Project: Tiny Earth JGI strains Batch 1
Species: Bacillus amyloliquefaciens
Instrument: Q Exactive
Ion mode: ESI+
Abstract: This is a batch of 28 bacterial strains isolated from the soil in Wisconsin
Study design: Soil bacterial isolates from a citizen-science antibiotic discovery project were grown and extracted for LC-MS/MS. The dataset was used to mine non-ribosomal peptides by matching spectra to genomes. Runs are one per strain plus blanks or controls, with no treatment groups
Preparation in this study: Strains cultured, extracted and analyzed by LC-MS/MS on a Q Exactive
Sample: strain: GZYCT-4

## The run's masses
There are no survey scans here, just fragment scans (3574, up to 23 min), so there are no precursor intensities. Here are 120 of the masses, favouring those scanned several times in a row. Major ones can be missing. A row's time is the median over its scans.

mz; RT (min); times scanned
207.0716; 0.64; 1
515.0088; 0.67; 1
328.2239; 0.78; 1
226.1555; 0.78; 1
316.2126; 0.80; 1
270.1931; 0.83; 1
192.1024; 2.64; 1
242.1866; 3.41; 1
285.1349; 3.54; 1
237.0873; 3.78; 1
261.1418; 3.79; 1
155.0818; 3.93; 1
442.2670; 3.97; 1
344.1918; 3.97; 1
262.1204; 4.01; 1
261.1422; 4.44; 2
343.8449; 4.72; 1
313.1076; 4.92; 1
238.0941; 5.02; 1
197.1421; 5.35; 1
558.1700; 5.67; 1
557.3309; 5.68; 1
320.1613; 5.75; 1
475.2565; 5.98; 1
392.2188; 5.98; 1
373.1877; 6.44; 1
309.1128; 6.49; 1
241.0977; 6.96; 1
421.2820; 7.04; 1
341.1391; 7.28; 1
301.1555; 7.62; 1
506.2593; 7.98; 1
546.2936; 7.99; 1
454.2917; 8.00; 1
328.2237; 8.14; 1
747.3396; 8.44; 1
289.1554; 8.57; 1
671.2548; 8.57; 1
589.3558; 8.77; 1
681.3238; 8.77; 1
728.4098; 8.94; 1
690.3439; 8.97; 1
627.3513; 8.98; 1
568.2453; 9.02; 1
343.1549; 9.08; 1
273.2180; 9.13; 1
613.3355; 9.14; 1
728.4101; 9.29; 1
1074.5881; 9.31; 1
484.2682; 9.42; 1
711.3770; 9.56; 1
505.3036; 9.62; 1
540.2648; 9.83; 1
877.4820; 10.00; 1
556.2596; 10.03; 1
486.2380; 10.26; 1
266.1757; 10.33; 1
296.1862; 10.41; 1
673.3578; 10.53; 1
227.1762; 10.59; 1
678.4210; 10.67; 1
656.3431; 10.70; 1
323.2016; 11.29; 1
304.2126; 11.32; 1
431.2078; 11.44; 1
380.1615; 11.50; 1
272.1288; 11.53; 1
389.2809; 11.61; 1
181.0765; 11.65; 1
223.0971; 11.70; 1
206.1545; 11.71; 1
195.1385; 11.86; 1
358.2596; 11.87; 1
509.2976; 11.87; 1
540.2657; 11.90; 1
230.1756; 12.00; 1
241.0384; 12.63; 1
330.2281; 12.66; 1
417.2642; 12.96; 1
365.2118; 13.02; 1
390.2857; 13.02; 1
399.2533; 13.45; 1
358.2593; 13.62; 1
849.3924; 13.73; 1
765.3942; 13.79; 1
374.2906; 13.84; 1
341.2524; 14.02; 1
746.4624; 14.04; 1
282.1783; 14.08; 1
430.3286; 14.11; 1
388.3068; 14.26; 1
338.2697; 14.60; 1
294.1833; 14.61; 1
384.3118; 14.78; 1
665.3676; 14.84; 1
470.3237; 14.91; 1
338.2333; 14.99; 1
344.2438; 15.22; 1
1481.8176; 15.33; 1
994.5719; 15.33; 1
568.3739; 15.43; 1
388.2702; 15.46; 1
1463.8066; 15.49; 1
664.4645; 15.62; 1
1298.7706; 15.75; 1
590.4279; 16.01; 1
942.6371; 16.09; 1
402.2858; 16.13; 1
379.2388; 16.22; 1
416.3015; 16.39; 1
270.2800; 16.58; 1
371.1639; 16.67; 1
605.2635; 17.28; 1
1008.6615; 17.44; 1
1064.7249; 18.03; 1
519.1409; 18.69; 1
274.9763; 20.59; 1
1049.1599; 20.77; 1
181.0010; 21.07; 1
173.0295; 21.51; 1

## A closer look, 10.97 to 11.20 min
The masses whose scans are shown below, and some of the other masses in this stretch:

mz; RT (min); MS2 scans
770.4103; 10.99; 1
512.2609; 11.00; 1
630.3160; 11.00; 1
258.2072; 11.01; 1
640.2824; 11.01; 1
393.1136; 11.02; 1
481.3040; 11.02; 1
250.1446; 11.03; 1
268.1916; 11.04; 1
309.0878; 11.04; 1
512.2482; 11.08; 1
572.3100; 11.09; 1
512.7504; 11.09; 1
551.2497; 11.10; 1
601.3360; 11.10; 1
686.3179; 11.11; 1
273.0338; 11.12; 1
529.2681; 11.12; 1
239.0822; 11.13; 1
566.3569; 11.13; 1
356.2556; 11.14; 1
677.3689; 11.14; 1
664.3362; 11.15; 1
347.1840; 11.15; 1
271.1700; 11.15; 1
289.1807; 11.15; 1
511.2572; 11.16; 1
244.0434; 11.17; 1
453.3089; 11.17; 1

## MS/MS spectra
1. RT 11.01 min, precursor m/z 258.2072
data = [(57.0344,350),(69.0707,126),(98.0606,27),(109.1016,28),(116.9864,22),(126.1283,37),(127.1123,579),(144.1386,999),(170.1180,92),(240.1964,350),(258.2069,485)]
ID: Likely formula C14H27NO3 ([M+H]+, ion C14H28NO3+).
Peaks: 57.0344 C3H5O+; 69.0707 C5H9+; 127.1123 C8H15O+; 144.1386 C8H18NO+; 170.1180 C9H16NO2+ (C5H12O lost); 240.1964 C14H26NO2+ (H2O lost); 258.2069 C14H28NO3+ (precursor)

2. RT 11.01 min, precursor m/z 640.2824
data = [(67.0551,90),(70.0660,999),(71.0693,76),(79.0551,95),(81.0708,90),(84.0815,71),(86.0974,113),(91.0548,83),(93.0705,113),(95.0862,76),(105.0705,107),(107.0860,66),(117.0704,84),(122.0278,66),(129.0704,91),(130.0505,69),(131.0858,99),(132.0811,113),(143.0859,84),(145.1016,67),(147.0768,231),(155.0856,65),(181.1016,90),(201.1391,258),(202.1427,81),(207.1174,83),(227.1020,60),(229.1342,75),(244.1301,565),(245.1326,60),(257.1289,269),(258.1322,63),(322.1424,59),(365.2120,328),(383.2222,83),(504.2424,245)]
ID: By mass alone: 155.0856 C12H11+, 147.0768 C5H11N2O3+, 145.1016 C11H13+, 143.0859 C11H11+, 132.0811 C9H10N+, 131.0858 C10H11+, 130.0505 C5H8NO3+, 129.0704 C10H9+, 117.0704 C9H9+, 107.0860 C8H11+, 105.0705 C8H9+, 95.0862 C7H11+, 93.0705 C7H9+, 91.0548 C7H7+, 84.0815 C5H10N+, 79.0551 C6H7+. Formula: undetermined. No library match.

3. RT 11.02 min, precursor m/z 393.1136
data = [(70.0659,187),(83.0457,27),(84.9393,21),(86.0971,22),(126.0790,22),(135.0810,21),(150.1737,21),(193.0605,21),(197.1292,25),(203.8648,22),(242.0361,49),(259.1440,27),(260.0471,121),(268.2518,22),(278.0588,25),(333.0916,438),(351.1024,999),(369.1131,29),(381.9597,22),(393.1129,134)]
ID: Mass differences fit C2H2O to 351.1024, C2H4O2 to 333.0916. Candidate ion formulas, none certain: C18H19ClFN4O3+ 0.16. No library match.

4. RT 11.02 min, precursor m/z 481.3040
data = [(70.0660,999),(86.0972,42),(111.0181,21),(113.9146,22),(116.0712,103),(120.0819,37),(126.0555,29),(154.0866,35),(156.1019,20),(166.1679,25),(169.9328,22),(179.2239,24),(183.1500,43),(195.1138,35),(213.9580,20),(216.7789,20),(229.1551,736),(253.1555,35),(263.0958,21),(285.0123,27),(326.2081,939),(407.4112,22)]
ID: Likely formula C24H40N4O6 ([M+H]+, ion C24H41N4O6+). Likely class: Polypeptides.
Peaks: 70.0660 C4H8N+; 86.0972 C5H12N+; 116.0712 C5H10NO2+; 183.1500 C10H19N2O+; 229.1551 C11H21N2O3+; 326.2081 C16H28N3O4+

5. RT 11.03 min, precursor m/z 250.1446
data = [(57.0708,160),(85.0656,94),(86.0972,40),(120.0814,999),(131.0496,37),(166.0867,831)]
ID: Ion formula C14H20NO3+; adduct and structure open.
Peaks: 57.0708 C4H9+; 85.0656 C5H9O+; 86.0972 C5H12N+; 120.0814 C8H10N+; 166.0867 C9H12NO2+ (C5H8O lost)

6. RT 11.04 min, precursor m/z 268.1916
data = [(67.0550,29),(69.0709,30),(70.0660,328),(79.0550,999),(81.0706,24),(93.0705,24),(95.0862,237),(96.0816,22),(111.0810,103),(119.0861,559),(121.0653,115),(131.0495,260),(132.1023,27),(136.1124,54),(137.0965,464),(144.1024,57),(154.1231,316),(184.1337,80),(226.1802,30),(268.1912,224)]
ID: Ion formula C15H26NO3+; adduct and structure open.
Peaks: 70.0660 C4H8N+; 79.0550 C6H7+; 95.0862 C7H11+; 111.0810 C7H11O+; 119.0861 C9H11+; 121.0653 C8H9O+; 131.0495 C9H7O+; 136.1124 C9H14N+; 137.0965 C9H13O+; 144.1024 C7H14NO2+; 154.1231 C9H16NO+; 184.1337 C10H18NO2+ (C5H8O lost); 268.1912 C15H26NO3+ (precursor)

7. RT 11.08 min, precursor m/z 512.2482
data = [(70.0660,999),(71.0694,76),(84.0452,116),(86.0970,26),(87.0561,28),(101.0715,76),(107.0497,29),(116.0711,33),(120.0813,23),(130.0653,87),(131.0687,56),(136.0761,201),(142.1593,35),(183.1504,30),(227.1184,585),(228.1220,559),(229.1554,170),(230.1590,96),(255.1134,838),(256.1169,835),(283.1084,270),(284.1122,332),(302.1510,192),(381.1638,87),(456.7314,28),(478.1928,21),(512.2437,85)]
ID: By mass alone: 136.0761 C8H10NO+, 130.0653 C9H8N+, 101.0715 C4H9N2O+, 84.0452 C4H6NO+. Formula: undetermined. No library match.

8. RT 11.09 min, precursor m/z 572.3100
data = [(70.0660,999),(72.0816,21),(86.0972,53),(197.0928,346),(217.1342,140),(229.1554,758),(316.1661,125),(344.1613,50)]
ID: Likely formula C29H41N5O7 ([M+H]+, ion C29H42N5O7+).
Peaks: 70.0660 C4H8N+; 86.0972 C5H12N+; 197.0928 C9H13N2O3+; 217.1342 C13H17N2O+; 229.1554 C11H21N2O3+; 316.1661 C17H22N3O3+; 344.1613 C18H22N3O4+

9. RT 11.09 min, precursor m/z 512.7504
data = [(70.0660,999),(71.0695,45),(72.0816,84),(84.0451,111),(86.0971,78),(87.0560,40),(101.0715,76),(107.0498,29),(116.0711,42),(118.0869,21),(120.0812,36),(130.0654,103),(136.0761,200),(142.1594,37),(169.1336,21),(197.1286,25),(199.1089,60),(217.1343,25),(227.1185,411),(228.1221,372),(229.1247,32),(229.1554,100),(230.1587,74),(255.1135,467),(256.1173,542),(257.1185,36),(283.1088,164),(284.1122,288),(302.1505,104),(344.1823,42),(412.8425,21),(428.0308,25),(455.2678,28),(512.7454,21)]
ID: By mass alone: 136.0761 C8H10NO+, 130.0654 C9H8N+, 101.0715 C4H9N2O+, 86.0971 C5H12N+, 84.0451 C4H6NO+. Formula: undetermined. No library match.

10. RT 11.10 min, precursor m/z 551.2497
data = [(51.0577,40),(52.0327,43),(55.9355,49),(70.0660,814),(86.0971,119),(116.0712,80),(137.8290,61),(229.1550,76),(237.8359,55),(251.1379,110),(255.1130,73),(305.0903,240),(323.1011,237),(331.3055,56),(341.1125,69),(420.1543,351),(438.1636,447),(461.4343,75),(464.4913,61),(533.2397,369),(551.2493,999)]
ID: Mass differences fit H2O to 533.2397. By mass alone: 116.0712 C5H10NO2+, 86.0971 C5H12N+. Formula: undetermined. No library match.

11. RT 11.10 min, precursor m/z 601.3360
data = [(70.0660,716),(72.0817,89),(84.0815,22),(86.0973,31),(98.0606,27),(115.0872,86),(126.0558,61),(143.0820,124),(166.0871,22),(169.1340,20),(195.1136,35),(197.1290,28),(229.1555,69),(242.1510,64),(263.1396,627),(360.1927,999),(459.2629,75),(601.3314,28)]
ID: Ion formula probably C30H45N6O7+.
Peaks: 70.0660 C4H8N+; 72.0817 C4H10N+; 115.0872 C5H11N2O+; 126.0558 C6H8NO2+; 143.0820 C6H11N2O2+; 229.1555 C11H21N2O3+; 242.1510 C11H20N3O3+; 263.1396 C14H19N2O3+; 360.1927 C19H26N3O4+; 459.2629 C24H35N4O5+; 601.3314 C30H45N6O7+ (precursor)

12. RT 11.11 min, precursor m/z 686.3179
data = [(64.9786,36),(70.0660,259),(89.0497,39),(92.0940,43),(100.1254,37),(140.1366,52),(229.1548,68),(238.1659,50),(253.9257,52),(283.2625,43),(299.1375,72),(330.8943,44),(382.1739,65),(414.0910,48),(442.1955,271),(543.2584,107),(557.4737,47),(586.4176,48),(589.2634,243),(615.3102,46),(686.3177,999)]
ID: Likely formula C35H45N5O8 ([M+Na]+, ion C35H45N5NaO8+). Likely class: Carboxylic acids and derivatives. This ion alone may not settle the call.
Peaks: 70.0660 C4H8N+; 229.1548 C11H21N2O3+; 238.1659 C10H24NO5+; 299.1375 C15H20N2NaO3+; 382.1739 C16H24N5O6+; 543.2584 C29H36N4NaO5+; 686.3177 C35H45N5NaO8+ (precursor)

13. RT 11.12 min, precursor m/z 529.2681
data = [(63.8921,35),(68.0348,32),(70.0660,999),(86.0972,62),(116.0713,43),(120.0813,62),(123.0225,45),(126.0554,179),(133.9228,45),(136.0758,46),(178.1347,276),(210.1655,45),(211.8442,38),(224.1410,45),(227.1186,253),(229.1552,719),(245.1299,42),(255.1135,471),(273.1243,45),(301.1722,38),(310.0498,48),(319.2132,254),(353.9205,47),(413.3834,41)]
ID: Ion formula probably C27H37N4O7+. This ion alone may not settle the call.
Peaks: 70.0660 C4H8N+; 86.0972 C5H12N+; 116.0713 C5H10NO2+; 120.0813 C8H10N+; 126.0554 C6H8NO2+; 136.0758 C8H10NO+; 178.1347 C10H16N3+; 224.1410 C11H18N3O2+; 227.1186 C14H15N2O+; 229.1552 C11H21N2O3+; 245.1299 C14H17N2O2+; 255.1135 C15H15N2O2+; 273.1243 C15H17N2O3+

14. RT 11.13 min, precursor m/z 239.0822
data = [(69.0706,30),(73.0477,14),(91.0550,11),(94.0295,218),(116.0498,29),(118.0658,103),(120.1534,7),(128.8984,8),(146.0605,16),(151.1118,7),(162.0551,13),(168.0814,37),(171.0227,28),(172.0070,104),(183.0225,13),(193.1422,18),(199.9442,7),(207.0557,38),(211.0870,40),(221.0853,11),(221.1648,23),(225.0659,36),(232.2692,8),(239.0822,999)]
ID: Likely formula C14H10N2O2 ([M+H]+, ion C14H11N2O2+).
Peaks: 91.0550 C7H7+; 94.0295 C5H4NO+; 116.0498 C8H6N+; 118.0658 C8H8N+; 146.0605 C9H8NO+ (C5H3NO lost); 162.0551 C9H8NO2+ (C5H3N lost); 168.0814 C12H10N+ (C2HNO2 lost); 207.0557 C13H7N2O+ (CH4O lost); 211.0870 C13H11N2O+ (CO lost); 225.0659 C13H9N2O2+ (CH2 lost); 239.0822 C14H11N2O2+ (precursor)
Structure candidates for C14H10N2O2 [M+H]+, most likely first: 5-anilino-1H-indole-4,7-dione, O=C1C(Nc2ccccc2)=CC(=O)c2[nH]ccc21, p=0.13; 2-(2-methylphenyl)pyrano[3,4-d]pyrimidin-8-one, Cc1ccccc1-c1ncc2ccoc(=O)c2n1, p=0.03; quinolin-6-yl 1H-pyrrole-2-carboxylate, O=C(Oc1ccc2ncccc2c1)c1ccc[nH]1, p=0.03; other, p=0.81

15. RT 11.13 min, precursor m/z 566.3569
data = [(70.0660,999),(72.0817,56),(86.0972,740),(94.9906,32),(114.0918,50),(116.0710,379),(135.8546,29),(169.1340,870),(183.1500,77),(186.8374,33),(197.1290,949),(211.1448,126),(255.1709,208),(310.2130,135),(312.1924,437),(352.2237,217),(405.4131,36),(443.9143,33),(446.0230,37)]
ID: Likely formula C28H47N5O7 ([M+H]+, ion C28H48N5O7+).
Peaks: 70.0660 C4H8N+; 72.0817 C4H10N+; 86.0972 C5H12N+; 114.0918 C6H12NO+; 116.0710 C5H10NO2+; 169.1340 C9H17N2O+; 183.1500 C10H19N2O+; 197.1290 C10H17N2O2+; 211.1448 C11H19N2O2+; 255.1709 C13H23N2O3+; 310.2130 C16H28N3O3+; 312.1924 C15H26N3O4+; 352.2237 C18H30N3O4+

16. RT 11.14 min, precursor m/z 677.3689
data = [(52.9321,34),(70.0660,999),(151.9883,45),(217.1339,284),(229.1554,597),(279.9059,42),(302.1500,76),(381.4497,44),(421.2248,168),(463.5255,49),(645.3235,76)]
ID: Likely formula C36H48N6O7 ([M+H]+, ion C36H49N6O7+).
Peaks: 70.0660 C4H8N+; 217.1339 C13H17N2O+; 229.1554 C11H21N2O3+

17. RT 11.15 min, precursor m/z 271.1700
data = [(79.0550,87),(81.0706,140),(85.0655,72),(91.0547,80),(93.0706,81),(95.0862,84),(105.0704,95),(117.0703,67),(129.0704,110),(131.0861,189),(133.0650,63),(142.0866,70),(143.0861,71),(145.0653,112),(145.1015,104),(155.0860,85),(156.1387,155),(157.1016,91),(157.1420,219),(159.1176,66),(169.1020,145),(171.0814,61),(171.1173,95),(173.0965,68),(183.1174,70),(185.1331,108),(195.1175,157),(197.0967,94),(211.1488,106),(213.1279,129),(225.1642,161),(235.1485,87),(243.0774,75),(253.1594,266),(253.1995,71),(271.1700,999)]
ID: Ion formula C18H23O2+; adduct and structure open.
Peaks: 79.0550 C6H7+; 81.0706 C6H9+; 85.0655 C5H9O+; 91.0547 C7H7+; 93.0706 C7H9+; 95.0862 C7H11+; 105.0704 C8H9+; 117.0703 C9H9+; 129.0704 C10H9+; 131.0861 C10H11+; 133.0650 C9H9O+; 143.0861 C11H11+; 145.0653 C10H9O+; 145.1015 C11H13+; 155.0860 C12H11+; 157.1016 C12H13+; 159.1176 C12H15+; 169.1020 C13H13+; 171.0814 C12H11O+; 171.1173 C13H15+; 173.0965 C12H13O+ (C6H10O lost); 183.1174 C14H15+ (C4H8O2 lost); 185.1331 C14H17+ (C4H6O2 lost); 195.1175 C15H15+ (C3H8O2 lost); 197.0967 C14H13O+ (C4H10O lost); 211.1488 C16H19+ (C2H4O2 lost); 213.1279 C15H17O+ (C3H6O lost); 225.1642 C17H21+ (CH2O2 lost); 235.1485 C18H19+ (2 H2O lost); 253.1594 C18H21O+ (H2O lost); 271.1700 C18H23O2+ (precursor)

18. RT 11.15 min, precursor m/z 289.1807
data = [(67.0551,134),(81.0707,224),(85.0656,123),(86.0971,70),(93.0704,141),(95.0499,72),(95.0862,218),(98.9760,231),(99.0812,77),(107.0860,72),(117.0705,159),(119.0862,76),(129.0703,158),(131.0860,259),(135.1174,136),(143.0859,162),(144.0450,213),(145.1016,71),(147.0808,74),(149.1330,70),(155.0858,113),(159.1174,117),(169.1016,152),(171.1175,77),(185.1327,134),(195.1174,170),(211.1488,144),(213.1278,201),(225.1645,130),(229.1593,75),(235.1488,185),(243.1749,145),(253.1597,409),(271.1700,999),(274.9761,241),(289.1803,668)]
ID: Ion formula C18H25O3+; adduct and structure open.
Peaks: 67.0551 C5H7+; 81.0707 C6H9+; 85.0656 C5H9O+; 93.0704 C7H9+; 95.0499 C6H7O+; 95.0862 C7H11+; 99.0812 C6H11O+; 107.0860 C8H11+; 117.0705 C9H9+; 119.0862 C9H11+; 129.0703 C10H9+; 131.0860 C10H11+; 135.1174 C10H15+; 143.0859 C11H11+; 145.1016 C11H13+; 147.0808 C10H11O+; 149.1330 C11H17+; 155.0858 C12H11+; 159.1174 C12H15+; 169.1016 C13H13+; 171.1175 C13H15+; 185.1327 C14H17+; 195.1174 C15H15+; 211.1488 C16H19+ (C2H6O3 lost); 213.1278 C15H17O+ (C3H8O2 lost); 225.1645 C17H21+ (CH2O2 + H2O lost); 229.1593 C16H21O+ (C2H4O2 lost); 235.1488 C18H19+ (3 H2O lost); 243.1749 C17H23O+ (CH2O2 lost); 253.1597 C18H21O+ (2 H2O lost); 271.1700 C18H23O2+ (H2O lost); 289.1803 C18H25O3+ (precursor)

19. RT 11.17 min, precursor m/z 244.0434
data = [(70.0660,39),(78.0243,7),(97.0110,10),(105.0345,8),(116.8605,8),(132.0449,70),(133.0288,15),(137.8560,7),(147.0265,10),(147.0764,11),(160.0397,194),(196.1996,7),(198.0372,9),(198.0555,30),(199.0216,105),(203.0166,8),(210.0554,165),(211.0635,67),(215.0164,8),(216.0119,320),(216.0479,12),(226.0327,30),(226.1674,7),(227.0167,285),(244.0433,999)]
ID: Likely formula C13H9NO2S ([M+H]+, ion C13H10NO2S+).
Peaks: 132.0449 C8H6NO+; 133.0288 C8H5O2+; 160.0397 C9H6NO2+ (C4H4S lost); 198.0555 C12H8NO2+ (CH2S lost); 199.0216 C12H7OS+ (CH3NO lost); 210.0554 C13H8NO2+ (H2S lost); 211.0635 C13H9NO2+•; 216.0119 C11H6NO2S+ (C2H4 lost); 226.0327 C13H8NOS+ (H2O lost); 227.0167 C13H7O2S+ (NH3 lost); 244.0433 C13H10NO2S+ (precursor)
Structure candidates for C13H9NO2S [M+H]+, most likely first: 3-ethylbenzo[f][1,2]benzothiazole-4,9-dione, CCc1nsc2c1C(=O)c1ccccc1C2=O, p=0.18; N=C1CCSC2=C1C(=O)c1ccccc1C2=O (in silico), p=0.05; other, p=0.77

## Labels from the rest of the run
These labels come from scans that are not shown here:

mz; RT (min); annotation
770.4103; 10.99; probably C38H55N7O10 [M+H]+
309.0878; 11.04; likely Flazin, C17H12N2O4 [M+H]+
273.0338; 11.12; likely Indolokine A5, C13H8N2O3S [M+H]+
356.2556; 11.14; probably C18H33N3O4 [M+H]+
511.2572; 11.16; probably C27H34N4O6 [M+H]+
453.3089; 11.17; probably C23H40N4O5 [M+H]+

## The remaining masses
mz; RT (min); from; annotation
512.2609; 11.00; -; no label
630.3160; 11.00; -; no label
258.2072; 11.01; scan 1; probably C14H27NO3 [M+H]+
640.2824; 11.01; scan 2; no label
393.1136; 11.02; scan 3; no label
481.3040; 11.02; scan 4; probably C24H40N4O6 [M+H]+
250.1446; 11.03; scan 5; C14H20NO3+
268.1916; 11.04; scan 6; C15H26NO3+
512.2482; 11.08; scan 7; no label
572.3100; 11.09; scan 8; probably C29H41N5O7 [M+H]+
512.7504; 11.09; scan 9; no label
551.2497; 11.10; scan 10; no label
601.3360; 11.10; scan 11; tentatively C30H45N6O7+
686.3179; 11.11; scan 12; probably C35H45N5O8 [M+Na]+
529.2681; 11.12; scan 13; tentatively C27H37N4O7+
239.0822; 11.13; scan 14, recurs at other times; probably C14H10N2O2 [M+H]+ (perhaps background, or a peak's tail)
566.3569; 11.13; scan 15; probably C28H47N5O7 [M+H]+
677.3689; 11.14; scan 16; probably C36H48N6O7 [M+H]+
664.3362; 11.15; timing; probably [M+H]+ of the molecule that gives 686.3179 (C35H45N5O8)
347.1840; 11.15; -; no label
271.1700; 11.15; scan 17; C18H23O2+
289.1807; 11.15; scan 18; C18H25O3+
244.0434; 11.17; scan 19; probably C13H9NO2S [M+H]+

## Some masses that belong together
- At 11.11 min, 2 masses probably come from one molecule, C35H45N5O8: 686.3179 [M+Na]+ and 664.3362 [M+H]+.